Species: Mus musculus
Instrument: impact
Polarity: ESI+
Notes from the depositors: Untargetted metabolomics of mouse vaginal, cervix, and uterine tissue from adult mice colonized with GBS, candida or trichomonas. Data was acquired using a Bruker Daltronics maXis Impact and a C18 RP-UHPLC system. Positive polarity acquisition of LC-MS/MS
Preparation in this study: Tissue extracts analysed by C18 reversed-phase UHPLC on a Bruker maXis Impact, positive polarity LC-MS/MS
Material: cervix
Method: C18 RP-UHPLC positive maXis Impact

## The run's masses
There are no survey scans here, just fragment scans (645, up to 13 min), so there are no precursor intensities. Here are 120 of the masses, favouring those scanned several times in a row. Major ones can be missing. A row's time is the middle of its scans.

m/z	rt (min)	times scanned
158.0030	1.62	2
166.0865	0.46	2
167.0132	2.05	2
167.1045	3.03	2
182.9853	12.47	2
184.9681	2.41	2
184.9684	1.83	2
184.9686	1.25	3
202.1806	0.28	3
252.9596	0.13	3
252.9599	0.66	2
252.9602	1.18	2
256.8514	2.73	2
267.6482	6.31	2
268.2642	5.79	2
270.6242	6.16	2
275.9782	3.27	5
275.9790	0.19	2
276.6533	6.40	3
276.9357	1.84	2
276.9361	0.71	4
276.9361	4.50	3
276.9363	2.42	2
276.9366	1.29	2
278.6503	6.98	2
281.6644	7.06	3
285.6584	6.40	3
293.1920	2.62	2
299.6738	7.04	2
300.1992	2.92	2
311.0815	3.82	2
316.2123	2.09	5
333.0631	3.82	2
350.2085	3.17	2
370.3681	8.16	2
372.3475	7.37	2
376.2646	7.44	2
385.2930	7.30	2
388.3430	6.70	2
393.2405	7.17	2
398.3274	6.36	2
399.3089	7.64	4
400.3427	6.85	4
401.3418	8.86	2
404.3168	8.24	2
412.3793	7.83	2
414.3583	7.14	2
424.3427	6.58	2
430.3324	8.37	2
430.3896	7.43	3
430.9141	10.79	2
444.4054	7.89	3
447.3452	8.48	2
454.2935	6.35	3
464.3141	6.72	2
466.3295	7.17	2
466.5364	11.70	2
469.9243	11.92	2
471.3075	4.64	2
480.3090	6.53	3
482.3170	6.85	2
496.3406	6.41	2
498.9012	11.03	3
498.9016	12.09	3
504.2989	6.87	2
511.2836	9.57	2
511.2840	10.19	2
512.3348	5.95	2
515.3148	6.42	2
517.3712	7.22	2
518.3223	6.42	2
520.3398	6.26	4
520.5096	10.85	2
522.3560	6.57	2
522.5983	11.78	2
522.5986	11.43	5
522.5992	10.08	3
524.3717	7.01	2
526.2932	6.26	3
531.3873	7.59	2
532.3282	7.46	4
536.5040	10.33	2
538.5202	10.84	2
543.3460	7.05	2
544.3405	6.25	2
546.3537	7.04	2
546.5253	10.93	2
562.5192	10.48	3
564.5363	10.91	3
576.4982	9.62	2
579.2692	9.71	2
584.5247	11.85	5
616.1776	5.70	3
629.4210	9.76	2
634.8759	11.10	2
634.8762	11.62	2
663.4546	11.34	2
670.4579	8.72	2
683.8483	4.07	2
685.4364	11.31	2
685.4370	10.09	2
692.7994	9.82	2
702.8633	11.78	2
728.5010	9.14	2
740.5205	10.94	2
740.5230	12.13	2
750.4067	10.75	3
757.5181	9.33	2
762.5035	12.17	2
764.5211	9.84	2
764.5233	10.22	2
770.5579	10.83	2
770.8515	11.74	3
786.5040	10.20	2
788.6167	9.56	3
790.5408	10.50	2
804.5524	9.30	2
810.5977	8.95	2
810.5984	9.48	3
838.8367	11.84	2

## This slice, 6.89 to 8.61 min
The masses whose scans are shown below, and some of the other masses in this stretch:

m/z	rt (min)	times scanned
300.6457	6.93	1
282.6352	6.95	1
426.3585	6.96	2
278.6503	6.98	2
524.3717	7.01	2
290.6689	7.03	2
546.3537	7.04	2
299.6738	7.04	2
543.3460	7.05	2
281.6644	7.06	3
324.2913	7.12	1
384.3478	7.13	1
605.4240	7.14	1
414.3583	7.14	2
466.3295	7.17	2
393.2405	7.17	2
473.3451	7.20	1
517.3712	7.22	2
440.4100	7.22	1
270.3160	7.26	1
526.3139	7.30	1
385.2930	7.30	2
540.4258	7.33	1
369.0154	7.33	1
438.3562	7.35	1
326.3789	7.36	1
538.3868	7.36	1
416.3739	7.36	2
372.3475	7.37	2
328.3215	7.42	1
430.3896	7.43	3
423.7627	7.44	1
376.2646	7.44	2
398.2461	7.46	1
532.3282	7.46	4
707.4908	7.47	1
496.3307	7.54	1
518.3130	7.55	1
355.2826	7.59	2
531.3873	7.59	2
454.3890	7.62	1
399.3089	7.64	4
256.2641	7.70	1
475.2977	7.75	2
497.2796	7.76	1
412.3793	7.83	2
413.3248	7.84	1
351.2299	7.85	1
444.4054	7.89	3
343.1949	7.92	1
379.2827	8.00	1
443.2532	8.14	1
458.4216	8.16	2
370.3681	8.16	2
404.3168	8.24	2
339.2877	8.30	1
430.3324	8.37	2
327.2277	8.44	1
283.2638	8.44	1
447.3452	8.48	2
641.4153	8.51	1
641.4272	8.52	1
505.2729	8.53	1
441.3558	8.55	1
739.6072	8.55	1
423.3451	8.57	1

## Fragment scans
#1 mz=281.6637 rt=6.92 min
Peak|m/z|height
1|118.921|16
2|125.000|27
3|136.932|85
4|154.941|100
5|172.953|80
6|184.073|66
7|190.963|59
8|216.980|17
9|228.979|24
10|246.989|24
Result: Likely inorganic or metal-containing ion.

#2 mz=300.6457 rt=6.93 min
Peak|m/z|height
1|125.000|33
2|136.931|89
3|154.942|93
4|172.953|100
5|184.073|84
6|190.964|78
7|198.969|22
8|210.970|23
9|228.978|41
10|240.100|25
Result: Likely inorganic or metal-containing ion.

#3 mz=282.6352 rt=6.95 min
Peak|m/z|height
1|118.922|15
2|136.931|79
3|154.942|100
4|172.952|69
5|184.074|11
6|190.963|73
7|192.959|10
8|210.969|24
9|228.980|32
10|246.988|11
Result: Likely inorganic or metal-containing ion.

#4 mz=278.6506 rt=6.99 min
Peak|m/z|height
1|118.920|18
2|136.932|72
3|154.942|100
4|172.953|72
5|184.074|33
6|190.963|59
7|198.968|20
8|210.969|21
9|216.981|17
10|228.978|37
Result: Likely inorganic or metal-containing ion. This scan alone may not settle the call.

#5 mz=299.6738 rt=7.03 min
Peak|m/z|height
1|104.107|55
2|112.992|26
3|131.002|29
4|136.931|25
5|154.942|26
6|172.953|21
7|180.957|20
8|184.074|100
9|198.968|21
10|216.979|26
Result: Not annotated.

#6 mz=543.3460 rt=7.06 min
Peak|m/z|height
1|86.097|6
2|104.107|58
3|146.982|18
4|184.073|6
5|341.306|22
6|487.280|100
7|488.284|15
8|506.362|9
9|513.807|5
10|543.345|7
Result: Fragments with one fitting formula: 104.107 C5H14NO+, 86.097 C5H12N+.

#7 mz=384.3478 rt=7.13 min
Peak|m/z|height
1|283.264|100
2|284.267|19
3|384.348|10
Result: Tentative composition C23H46NO3+.

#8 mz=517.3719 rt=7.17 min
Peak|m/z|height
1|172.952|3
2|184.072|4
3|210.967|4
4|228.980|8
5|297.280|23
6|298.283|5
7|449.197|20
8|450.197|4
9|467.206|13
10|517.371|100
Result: Tentative composition C26H54NaO8+. Another ion of the same compound would help confirm this.

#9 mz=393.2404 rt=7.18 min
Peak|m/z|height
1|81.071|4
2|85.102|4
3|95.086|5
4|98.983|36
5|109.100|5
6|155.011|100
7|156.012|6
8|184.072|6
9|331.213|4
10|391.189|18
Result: The ion is C19H38O6P+. Class: Glycerophospholipids.

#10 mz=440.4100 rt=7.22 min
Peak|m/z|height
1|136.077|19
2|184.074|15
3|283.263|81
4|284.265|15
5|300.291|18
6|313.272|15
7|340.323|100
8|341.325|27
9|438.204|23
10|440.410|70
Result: The ion is C27H54NO3+. This scan alone may not settle the call.

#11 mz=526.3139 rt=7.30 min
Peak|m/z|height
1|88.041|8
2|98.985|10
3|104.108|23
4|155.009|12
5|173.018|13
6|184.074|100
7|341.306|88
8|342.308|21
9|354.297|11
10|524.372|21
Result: Probably LPS 18:0, C24H48NO9P, as [M+H]+. This scan alone may not settle the call.

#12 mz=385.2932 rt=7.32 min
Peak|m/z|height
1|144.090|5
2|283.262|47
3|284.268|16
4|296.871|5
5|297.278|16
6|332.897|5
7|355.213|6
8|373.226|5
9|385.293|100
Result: No confident match or formula.

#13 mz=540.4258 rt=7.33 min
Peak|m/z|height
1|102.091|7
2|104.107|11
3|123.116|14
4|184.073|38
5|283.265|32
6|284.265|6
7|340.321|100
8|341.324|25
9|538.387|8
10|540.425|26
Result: Fragments with one fitting formula: 104.107 C5H14NO+, 102.091 C5H12NO+.

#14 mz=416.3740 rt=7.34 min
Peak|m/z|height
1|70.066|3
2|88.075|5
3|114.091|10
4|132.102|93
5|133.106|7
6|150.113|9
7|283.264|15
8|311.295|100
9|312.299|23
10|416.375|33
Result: Tentatively CCCCCCCCCCCCCCCCCC(=O)OCCN(CCO)CCO or a related isomer (C24H49NO4, [M+H]+). Class: Fatty Acyls.

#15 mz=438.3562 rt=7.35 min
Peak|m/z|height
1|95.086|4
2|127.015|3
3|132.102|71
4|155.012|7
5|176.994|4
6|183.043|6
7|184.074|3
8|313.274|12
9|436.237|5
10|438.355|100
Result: Comes out with scan 14, and the two masses fit one molecule, C24H49NO4, as [M+H]+ there and [M+Na]+ here. Tentatively CCCCCCCCCCCCCCCCCC(=O)OCCN(CCO)CCO or a related isomer (C24H49NO4, [M+Na]+).

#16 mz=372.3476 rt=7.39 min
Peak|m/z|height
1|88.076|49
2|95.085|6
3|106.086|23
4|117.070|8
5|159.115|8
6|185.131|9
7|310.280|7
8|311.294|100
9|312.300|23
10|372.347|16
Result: Tentatively N,N-bis(2-hydroxyethyl)octadecanamide, CCCCCCCCCCCCCCCCCC(=O)N(CCO)CCO or a related isomer (C22H45NO3, [M+H]+). Class: Fatty Acyls.
Candidates for C22H45NO3 [M+H]+, with the chance of each:
- N,N-bis(2-hydroxyethyl)octadecanamide, CCCCCCCCCCCCCCCCCC(=O)N(CCO)CCO: 0.35
- 2-(2-hydroxyethylamino)ethyl octadecanoate, CCCCCCCCCCCCCCCCCC(=O)OCCNCCO: 0.04
- other: 0.61

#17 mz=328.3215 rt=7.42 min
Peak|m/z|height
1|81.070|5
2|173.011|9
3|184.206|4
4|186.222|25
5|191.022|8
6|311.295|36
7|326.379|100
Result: Losses from the precursor: NH3 to 311.295. Tentative composition C20H42NO2+. Much of the strong signal is not assigned to this ion.

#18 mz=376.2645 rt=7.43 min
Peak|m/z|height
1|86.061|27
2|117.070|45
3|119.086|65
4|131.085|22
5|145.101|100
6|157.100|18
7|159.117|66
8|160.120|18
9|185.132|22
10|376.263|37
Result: Ion C26H34NO+, likely [M+H]+ of C26H33NO; structure open.

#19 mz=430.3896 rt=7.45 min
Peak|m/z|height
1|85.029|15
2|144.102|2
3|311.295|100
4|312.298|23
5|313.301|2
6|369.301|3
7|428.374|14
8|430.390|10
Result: Tentative composition C25H52NO4+.
Candidates for C25H52NO4 [M]+, with the chance of each:
- bis(2-hydroxyethyl)-methyl-(2-octadecanoyloxyethyl)azanium, CCCCCCCCCCCCCCCCCC(=O)OCC[N+](C)(CCO)CCO: 0.21
- other: 0.79

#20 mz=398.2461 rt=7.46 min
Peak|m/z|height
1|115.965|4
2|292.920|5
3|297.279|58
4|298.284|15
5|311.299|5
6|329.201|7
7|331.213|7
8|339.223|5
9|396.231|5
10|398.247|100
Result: Elutes with scan 18, and together they fit one molecule, C26H33NO, as [M+H]+ there and [M+Na]+ here. So this ion is probably C26H33NNaO+.

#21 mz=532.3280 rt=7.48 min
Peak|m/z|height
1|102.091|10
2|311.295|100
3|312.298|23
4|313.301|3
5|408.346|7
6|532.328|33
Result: Fragments with one fitting formula: 102.091 C5H12NO+. Formula candidates: C25H51NNaO7S+ 0.10.

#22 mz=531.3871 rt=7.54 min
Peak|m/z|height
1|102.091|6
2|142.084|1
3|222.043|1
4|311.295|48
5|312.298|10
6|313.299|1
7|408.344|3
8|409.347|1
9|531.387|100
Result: Ion C27H56NaO8+, likely [M+Na]+ of C27H56O8; structure open. Class: Organooxygen compounds. Another ion of the same compound would help confirm this.

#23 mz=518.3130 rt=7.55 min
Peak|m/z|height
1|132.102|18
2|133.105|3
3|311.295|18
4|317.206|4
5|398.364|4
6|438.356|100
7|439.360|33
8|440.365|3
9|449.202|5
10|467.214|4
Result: Losses from the precursor: SO3 to 438.356. Ion C24H49NNaO7S+, likely [M+Na]+ of C24H49NO7S; structure open.
Candidates for C24H49NO7S [M+Na]+, with the chance of each:
- CCCCCCCCCCCCCCCCCC(=O)OCCN(CCO)CCOS(=O)(=O)O (in silico): 0.21
- other: 0.79

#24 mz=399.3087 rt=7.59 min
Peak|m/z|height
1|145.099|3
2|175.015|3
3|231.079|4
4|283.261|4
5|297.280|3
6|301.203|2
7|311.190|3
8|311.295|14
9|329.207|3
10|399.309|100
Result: Not annotated.

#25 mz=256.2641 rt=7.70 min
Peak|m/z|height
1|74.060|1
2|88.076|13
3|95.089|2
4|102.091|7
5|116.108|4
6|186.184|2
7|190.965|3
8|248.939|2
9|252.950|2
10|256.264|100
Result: Tentatively Palmitamide, CCCCCCCCCCCCCCCC(N)=O or a related isomer (C16H33NO, [M+H]+). Class: Fatty Acyls. This scan alone may not settle the call.
Candidates for C16H33NO [M+H]+, with the chance of each:
- Palmitamide, CCCCCCCCCCCCCCCC(N)=O: 0.15
- N-methylpentadecanamide, CCCCCCCCCCCCCCC(=O)NC: 0.06
- N-ethyltetradecanamide, CCCCCCCCCCCCCC(=O)NCC: 0.04
- other: 0.75

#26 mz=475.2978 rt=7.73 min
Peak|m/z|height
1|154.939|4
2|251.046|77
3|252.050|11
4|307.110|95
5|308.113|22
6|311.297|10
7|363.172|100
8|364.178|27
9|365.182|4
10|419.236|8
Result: Ion C28H44O4P+, likely [M+H]+ of C28H43O4P; structure open. Class: Organic phosphoric acids and derivatives.

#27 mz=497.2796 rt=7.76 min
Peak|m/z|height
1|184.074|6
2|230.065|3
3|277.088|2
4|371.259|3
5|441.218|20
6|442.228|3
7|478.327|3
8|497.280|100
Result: Elutes with scan 26, and together they fit one molecule, C28H43O4P, as [M+H]+ there and [M+Na]+ here. Without that clue: Losses from the precursor: C4H8 to 441.218. [M+H]+ of C24H40N4O5S; best candidate, uncertain: Cc1c(C)c(S(=O)(=O)NC(N)=NCCCC(N)C(=O)OC(C)(C)C)c(C)c2c1OC(C)(C)CC2. This scan alone may not settle the call.
Candidates for C24H40N4O5S [M+H]+, with the chance of each:
- Cc1c(C)c(S(=O)(=O)NC(N)=NCCCC(N)C(=O)OC(C)(C)C)c(C)c2c1OC(C)(C)CC2: 0.53
- other: 0.47

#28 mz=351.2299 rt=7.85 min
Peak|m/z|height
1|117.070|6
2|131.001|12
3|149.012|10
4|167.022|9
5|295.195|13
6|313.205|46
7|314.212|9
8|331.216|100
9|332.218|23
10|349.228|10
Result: Fragments with one fitting formula: 117.070 C9H9+.

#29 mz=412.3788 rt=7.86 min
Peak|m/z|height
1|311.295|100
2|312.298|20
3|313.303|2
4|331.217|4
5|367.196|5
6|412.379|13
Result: Tentative composition C25H50NO3+.
Candidates for C25H50NO3 [M]+, with the chance of each:
- 2-(4-methylmorpholin-4-ium-4-yl)ethyl octadecanoate, CCCCCCCCCCCCCCCCCC(=O)OCC[N+]1(C)CCOCC1: 0.24
- other: 0.76

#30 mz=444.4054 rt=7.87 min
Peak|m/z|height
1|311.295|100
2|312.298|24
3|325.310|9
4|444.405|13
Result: Tentative composition C26H54NO4+.
Candidates for C26H54NO4 [M]+, with the chance of each:
- CCCCCCCCCCCCCCCCCC(=O)OCC[N+](C)(C)CCOCCO (in silico): 0.11
- other: 0.89

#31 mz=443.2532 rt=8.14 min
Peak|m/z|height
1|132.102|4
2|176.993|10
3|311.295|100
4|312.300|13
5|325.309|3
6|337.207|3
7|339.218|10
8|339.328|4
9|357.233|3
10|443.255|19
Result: Tentative composition C21H41NaO6P+. Another ion of the same compound would help confirm this.

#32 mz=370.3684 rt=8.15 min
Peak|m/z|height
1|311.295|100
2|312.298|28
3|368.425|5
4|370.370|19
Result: The ion is C23H48NO2+.

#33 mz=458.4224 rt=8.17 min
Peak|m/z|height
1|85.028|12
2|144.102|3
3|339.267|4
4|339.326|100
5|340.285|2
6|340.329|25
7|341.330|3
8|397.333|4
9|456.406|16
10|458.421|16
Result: Fragments with one fitting formula: 85.028 C4H5O2+. Formula candidates: C27H56NO4+ 0.56.

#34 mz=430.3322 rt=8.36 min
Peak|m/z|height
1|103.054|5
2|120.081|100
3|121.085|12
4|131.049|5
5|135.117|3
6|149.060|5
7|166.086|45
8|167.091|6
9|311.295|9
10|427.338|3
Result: Ion C27H44NO3+, likely [M+H]+ of C27H43NO3; structure open. Class: Carboxylic acids and derivatives.

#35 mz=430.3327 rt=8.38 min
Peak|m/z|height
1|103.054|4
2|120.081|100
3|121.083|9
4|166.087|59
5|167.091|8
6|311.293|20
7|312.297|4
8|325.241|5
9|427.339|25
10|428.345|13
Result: A weak lead: FA 18:1 amide of phenylalanine, C27H43NO3, [M+H]+.

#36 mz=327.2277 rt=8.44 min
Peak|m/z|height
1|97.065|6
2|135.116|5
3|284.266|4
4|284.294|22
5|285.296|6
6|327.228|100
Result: Fragments with one fitting formula: 135.116 C10H15+, 97.065 C6H9O+.

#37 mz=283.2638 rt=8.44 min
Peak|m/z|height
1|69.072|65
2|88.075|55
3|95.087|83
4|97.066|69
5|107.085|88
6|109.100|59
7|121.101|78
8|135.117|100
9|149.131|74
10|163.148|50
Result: Ion C18H35O2+, likely [M+H]+ of C18H34O2; structure open.

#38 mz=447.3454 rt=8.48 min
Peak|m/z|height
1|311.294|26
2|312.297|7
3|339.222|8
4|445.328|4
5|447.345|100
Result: Tentative composition C26H48NaO4+.
Candidates for C26H48O4 [M+Na]+, with the chance of each:
- DINCH, CC(C)CCCCCCOC(=O)C1CCCCC1C(=O)OCCCCCCC(C)C: 0.22
- other: 0.78

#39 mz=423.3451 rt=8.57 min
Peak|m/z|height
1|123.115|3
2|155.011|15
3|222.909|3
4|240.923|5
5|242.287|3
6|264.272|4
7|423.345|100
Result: Tentative composition C24H48NaO4+.

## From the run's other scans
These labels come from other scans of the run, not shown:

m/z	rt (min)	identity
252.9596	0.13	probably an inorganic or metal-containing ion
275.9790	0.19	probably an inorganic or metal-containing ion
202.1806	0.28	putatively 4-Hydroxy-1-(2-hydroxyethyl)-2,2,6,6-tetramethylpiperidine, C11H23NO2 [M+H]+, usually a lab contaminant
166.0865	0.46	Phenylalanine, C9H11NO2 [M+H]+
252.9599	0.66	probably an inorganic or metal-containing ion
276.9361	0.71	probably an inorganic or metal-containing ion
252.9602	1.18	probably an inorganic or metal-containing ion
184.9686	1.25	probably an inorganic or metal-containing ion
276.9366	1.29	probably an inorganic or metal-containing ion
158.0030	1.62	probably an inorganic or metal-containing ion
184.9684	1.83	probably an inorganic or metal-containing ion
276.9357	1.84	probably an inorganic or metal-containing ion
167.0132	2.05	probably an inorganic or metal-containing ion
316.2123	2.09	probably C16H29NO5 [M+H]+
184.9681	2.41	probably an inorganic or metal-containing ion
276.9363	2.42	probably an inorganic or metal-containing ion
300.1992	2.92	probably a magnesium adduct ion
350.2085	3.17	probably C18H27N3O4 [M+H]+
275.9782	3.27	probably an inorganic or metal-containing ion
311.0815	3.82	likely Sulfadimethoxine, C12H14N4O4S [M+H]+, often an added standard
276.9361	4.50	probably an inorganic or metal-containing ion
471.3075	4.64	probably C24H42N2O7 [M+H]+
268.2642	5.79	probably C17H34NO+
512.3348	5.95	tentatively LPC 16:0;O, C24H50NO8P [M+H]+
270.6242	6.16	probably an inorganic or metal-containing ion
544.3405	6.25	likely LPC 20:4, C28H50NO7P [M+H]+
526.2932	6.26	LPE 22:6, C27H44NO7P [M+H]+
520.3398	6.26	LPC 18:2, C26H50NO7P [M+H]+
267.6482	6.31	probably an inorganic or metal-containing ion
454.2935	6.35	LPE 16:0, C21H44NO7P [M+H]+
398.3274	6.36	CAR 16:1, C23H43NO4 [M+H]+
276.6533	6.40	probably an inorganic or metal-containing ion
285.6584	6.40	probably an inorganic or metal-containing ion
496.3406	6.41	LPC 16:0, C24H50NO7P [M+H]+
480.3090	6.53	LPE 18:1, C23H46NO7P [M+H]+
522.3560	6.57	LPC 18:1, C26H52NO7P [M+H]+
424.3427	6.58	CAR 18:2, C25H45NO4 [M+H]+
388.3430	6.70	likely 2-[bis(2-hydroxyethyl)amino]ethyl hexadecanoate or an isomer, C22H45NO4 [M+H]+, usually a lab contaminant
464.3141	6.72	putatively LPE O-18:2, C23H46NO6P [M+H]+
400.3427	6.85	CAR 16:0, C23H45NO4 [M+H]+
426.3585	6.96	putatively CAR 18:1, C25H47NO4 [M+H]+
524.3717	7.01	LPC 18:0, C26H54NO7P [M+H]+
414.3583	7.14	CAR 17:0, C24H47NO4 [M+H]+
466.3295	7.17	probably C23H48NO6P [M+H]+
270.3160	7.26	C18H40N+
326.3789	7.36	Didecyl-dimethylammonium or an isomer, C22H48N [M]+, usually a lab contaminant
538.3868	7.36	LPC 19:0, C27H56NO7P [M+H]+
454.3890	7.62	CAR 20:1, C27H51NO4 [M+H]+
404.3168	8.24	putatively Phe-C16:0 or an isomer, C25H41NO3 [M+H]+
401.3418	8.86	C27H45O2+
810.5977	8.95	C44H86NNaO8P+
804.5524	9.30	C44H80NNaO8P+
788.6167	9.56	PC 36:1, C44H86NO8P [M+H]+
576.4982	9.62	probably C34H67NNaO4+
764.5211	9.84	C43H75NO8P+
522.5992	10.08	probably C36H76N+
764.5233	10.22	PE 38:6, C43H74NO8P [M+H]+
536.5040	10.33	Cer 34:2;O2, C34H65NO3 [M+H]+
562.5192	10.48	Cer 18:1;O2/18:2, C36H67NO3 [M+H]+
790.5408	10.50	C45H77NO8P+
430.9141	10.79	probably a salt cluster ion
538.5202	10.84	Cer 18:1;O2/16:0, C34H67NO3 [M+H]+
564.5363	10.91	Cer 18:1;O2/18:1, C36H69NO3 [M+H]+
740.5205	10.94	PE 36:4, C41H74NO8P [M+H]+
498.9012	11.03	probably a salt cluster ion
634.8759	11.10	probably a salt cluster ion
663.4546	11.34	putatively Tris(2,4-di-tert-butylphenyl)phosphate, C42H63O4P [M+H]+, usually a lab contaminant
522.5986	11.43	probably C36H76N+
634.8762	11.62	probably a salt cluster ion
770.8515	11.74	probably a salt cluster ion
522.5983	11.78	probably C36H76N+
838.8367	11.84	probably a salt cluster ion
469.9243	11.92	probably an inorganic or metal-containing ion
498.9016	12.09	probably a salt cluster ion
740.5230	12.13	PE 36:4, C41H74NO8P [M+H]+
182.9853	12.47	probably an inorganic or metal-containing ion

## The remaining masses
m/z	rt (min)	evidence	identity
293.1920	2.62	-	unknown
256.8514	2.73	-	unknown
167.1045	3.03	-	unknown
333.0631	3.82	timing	probably [M+Na]+ of the molecule that gives 311.0815 (likely Sulfadimethoxine), often an added standard
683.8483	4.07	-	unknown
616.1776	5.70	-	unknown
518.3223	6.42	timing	probably [M+Na]+ of the molecule that gives 496.3406 (LPC 16:0)
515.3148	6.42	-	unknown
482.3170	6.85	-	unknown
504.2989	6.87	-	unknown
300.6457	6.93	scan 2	probably an inorganic or metal-containing ion
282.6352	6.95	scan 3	probably an inorganic or metal-containing ion
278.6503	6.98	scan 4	probably an inorganic or metal-containing ion
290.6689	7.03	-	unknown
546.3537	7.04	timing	probably [M+Na]+ of the molecule that gives 524.3717 (LPC 18:0)
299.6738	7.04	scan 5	unknown
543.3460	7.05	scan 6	unknown
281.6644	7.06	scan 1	probably an inorganic or metal-containing ion
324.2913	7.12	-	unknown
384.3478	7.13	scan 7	tentatively C23H46NO3+
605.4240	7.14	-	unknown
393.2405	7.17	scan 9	C19H38O6P+
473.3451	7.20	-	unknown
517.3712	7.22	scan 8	tentatively C26H54NaO8+
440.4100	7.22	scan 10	probably C27H54NO3+
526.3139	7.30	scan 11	likely LPS 18:0, C24H48NO9P [M+H]+
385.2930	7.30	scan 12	unknown
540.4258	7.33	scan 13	unknown
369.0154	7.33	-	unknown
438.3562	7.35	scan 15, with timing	probably [M+Na]+ of the molecule that gives 416.3739 (tentatively CCCCCCCCCCCCCCCCCC(=O)OCCN(CCO)CCO or an isomer), usually a lab contaminant
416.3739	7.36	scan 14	tentatively CCCCCCCCCCCCCCCCCC(=O)OCCN(CCO)CCO or an isomer, C24H49NO4 [M+H]+, usually a lab contaminant
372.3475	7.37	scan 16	tentatively N,N-bis(2-hydroxyethyl)octadecanamide or an isomer, C22H45NO3 [M+H]+, usually a lab contaminant
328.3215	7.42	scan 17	tentatively C20H42NO2+ (the spectrum may be mixed)
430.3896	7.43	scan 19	tentatively C25H52NO4+
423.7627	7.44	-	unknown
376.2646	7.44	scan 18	probably C26H33NO [M+H]+
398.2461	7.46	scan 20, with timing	probably [M+Na]+ of the molecule that gives 376.2646 (C26H33NO)
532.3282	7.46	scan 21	unknown
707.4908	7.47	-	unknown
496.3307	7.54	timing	probably [M+H]+ of the molecule that gives 518.3130 (C24H49NO7S)
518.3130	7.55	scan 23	probably C24H49NO7S [M+Na]+
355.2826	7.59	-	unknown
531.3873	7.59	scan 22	probably C27H56O8 [M+Na]+
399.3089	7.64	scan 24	unknown
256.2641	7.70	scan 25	tentatively Palmitamide or an isomer, C16H33NO [M+H]+, usually a lab contaminant
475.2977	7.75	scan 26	probably C28H43O4P [M+H]+
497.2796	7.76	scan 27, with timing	tentatively Cc1c(C)c(S(=O)(=O)NC(N)=NCCCC(N)C(=O)OC(C)(C)C)c(C)c2c1OC(C)(C)CC2, C24H40N4O5S [M+H]+, though it may just be [M+Na]+ of the molecule that gives 475.2977 (C28H43O4P)
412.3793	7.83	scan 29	tentatively C25H50NO3+
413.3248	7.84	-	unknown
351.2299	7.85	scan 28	unknown
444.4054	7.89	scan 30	tentatively C26H54NO4+
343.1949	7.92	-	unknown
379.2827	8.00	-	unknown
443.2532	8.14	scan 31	tentatively C21H41NaO6P+
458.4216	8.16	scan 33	unknown
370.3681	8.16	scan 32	C23H48NO2+
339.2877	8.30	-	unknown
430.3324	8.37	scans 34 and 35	tentatively FA 18:1 amide of phenylalanine, C27H43NO3 [M+H]+
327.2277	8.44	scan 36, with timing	probably [M+2Na-H]+ of the molecule that gives 283.2638 (C18H34O2)
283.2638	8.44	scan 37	probably C18H34O2 [M+H]+
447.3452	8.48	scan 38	tentatively C26H48NaO4+
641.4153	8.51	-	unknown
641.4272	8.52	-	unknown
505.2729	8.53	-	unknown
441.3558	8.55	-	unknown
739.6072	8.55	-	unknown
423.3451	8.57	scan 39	tentatively C24H48NaO4+
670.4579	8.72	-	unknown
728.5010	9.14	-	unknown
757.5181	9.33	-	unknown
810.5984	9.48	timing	probably [M+Na]+ of the molecule that gives 788.6167 (PC 36:1)
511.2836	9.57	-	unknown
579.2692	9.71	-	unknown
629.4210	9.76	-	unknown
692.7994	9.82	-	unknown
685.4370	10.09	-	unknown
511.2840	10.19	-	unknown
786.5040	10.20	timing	probably [M+Na]+ of the molecule that gives 764.5233 (PE 38:6)
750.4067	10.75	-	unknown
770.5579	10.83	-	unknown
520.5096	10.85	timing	probably [M+H-H2O]+ of the molecule that gives 538.5202 (Cer 18:1;O2/16:0)
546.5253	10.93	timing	probably [M+H-H2O]+ of the molecule that gives 564.5363 (Cer 18:1;O2/18:1)
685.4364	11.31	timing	probably [M+Na]+ of the molecule that gives 663.4546 (putatively Tris(2,4-di-tert-butylphenyl)phosphate), usually a lab contaminant
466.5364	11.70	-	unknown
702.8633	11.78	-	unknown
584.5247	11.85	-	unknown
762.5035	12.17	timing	probably [M+Na]+ of the molecule that gives 740.5230 (PE 36:4)

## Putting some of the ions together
- At 3.82 min, 2 masses probably come from one molecule, likely Sulfadimethoxine (C12H14N4O4S), often an added standard: 311.0815 [M+H]+ and 333.0631 [M+Na]+.
- At 6.41 min, 2 masses probably come from one molecule, LPC 16:0 (C24H50NO7P): 496.3406 [M+H]+ and 518.3223 [M+Na]+.
- At 7.01 min, 2 masses probably come from one molecule, LPC 18:0 (C26H54NO7P): 524.3717 [M+H]+ and 546.3537 [M+Na]+.
- At 7.36 min, 2 masses probably come from one molecule, tentatively CCCCCCCCCCCCCCCCCC(=O)OCCN(CCO)CCO or an isomer (C24H49NO4), usually a lab contaminant: 416.3739 [M+H]+ and 438.3562 [M+Na]+.
- At 7.44 min, 2 masses probably come from one molecule, C26H33NO: 376.2646 [M+H]+ and 398.2461 [M+Na]+.
- At 7.55 min, 2 masses probably come from one molecule, C24H49NO7S: 518.3130 [M+Na]+ and 496.3307 [M+H]+.
- At 8.44 min, 2 masses probably come from one molecule, C18H34O2: 283.2638 [M+H]+ and 327.2277 [M+2Na-H]+.
- At 9.56 min, 2 masses probably come from one molecule, PC 36:1 (C44H86NO8P): 788.6167 [M+H]+ and 810.5984 [M+Na]+.
- At 10.22 min, 2 masses probably come from one molecule, PE 38:6 (C43H74NO8P): 764.5233 [M+H]+ and 786.5040 [M+Na]+.
- At 10.84 min, 2 masses probably come from one molecule, Cer 18:1;O2/16:0 (C34H67NO3): 538.5202 [M+H]+ and 520.5096 [M+H-H2O]+.
- At 10.91 min, 2 masses probably come from one molecule, Cer 18:1;O2/18:1 (C36H69NO3): 564.5363 [M+H]+ and 546.5253 [M+H-H2O]+.
- At 11.34 min, 2 masses probably come from one molecule, putatively Tris(2,4-di-tert-butylphenyl)phosphate (C42H63O4P), usually a lab contaminant: 663.4546 [M+H]+ and 685.4364 [M+Na]+.
- At 12.13 min, 2 masses probably come from one molecule, PE 36:4 (C41H74NO8P): 740.5230 [M+H]+ and 762.5035 [M+Na]+.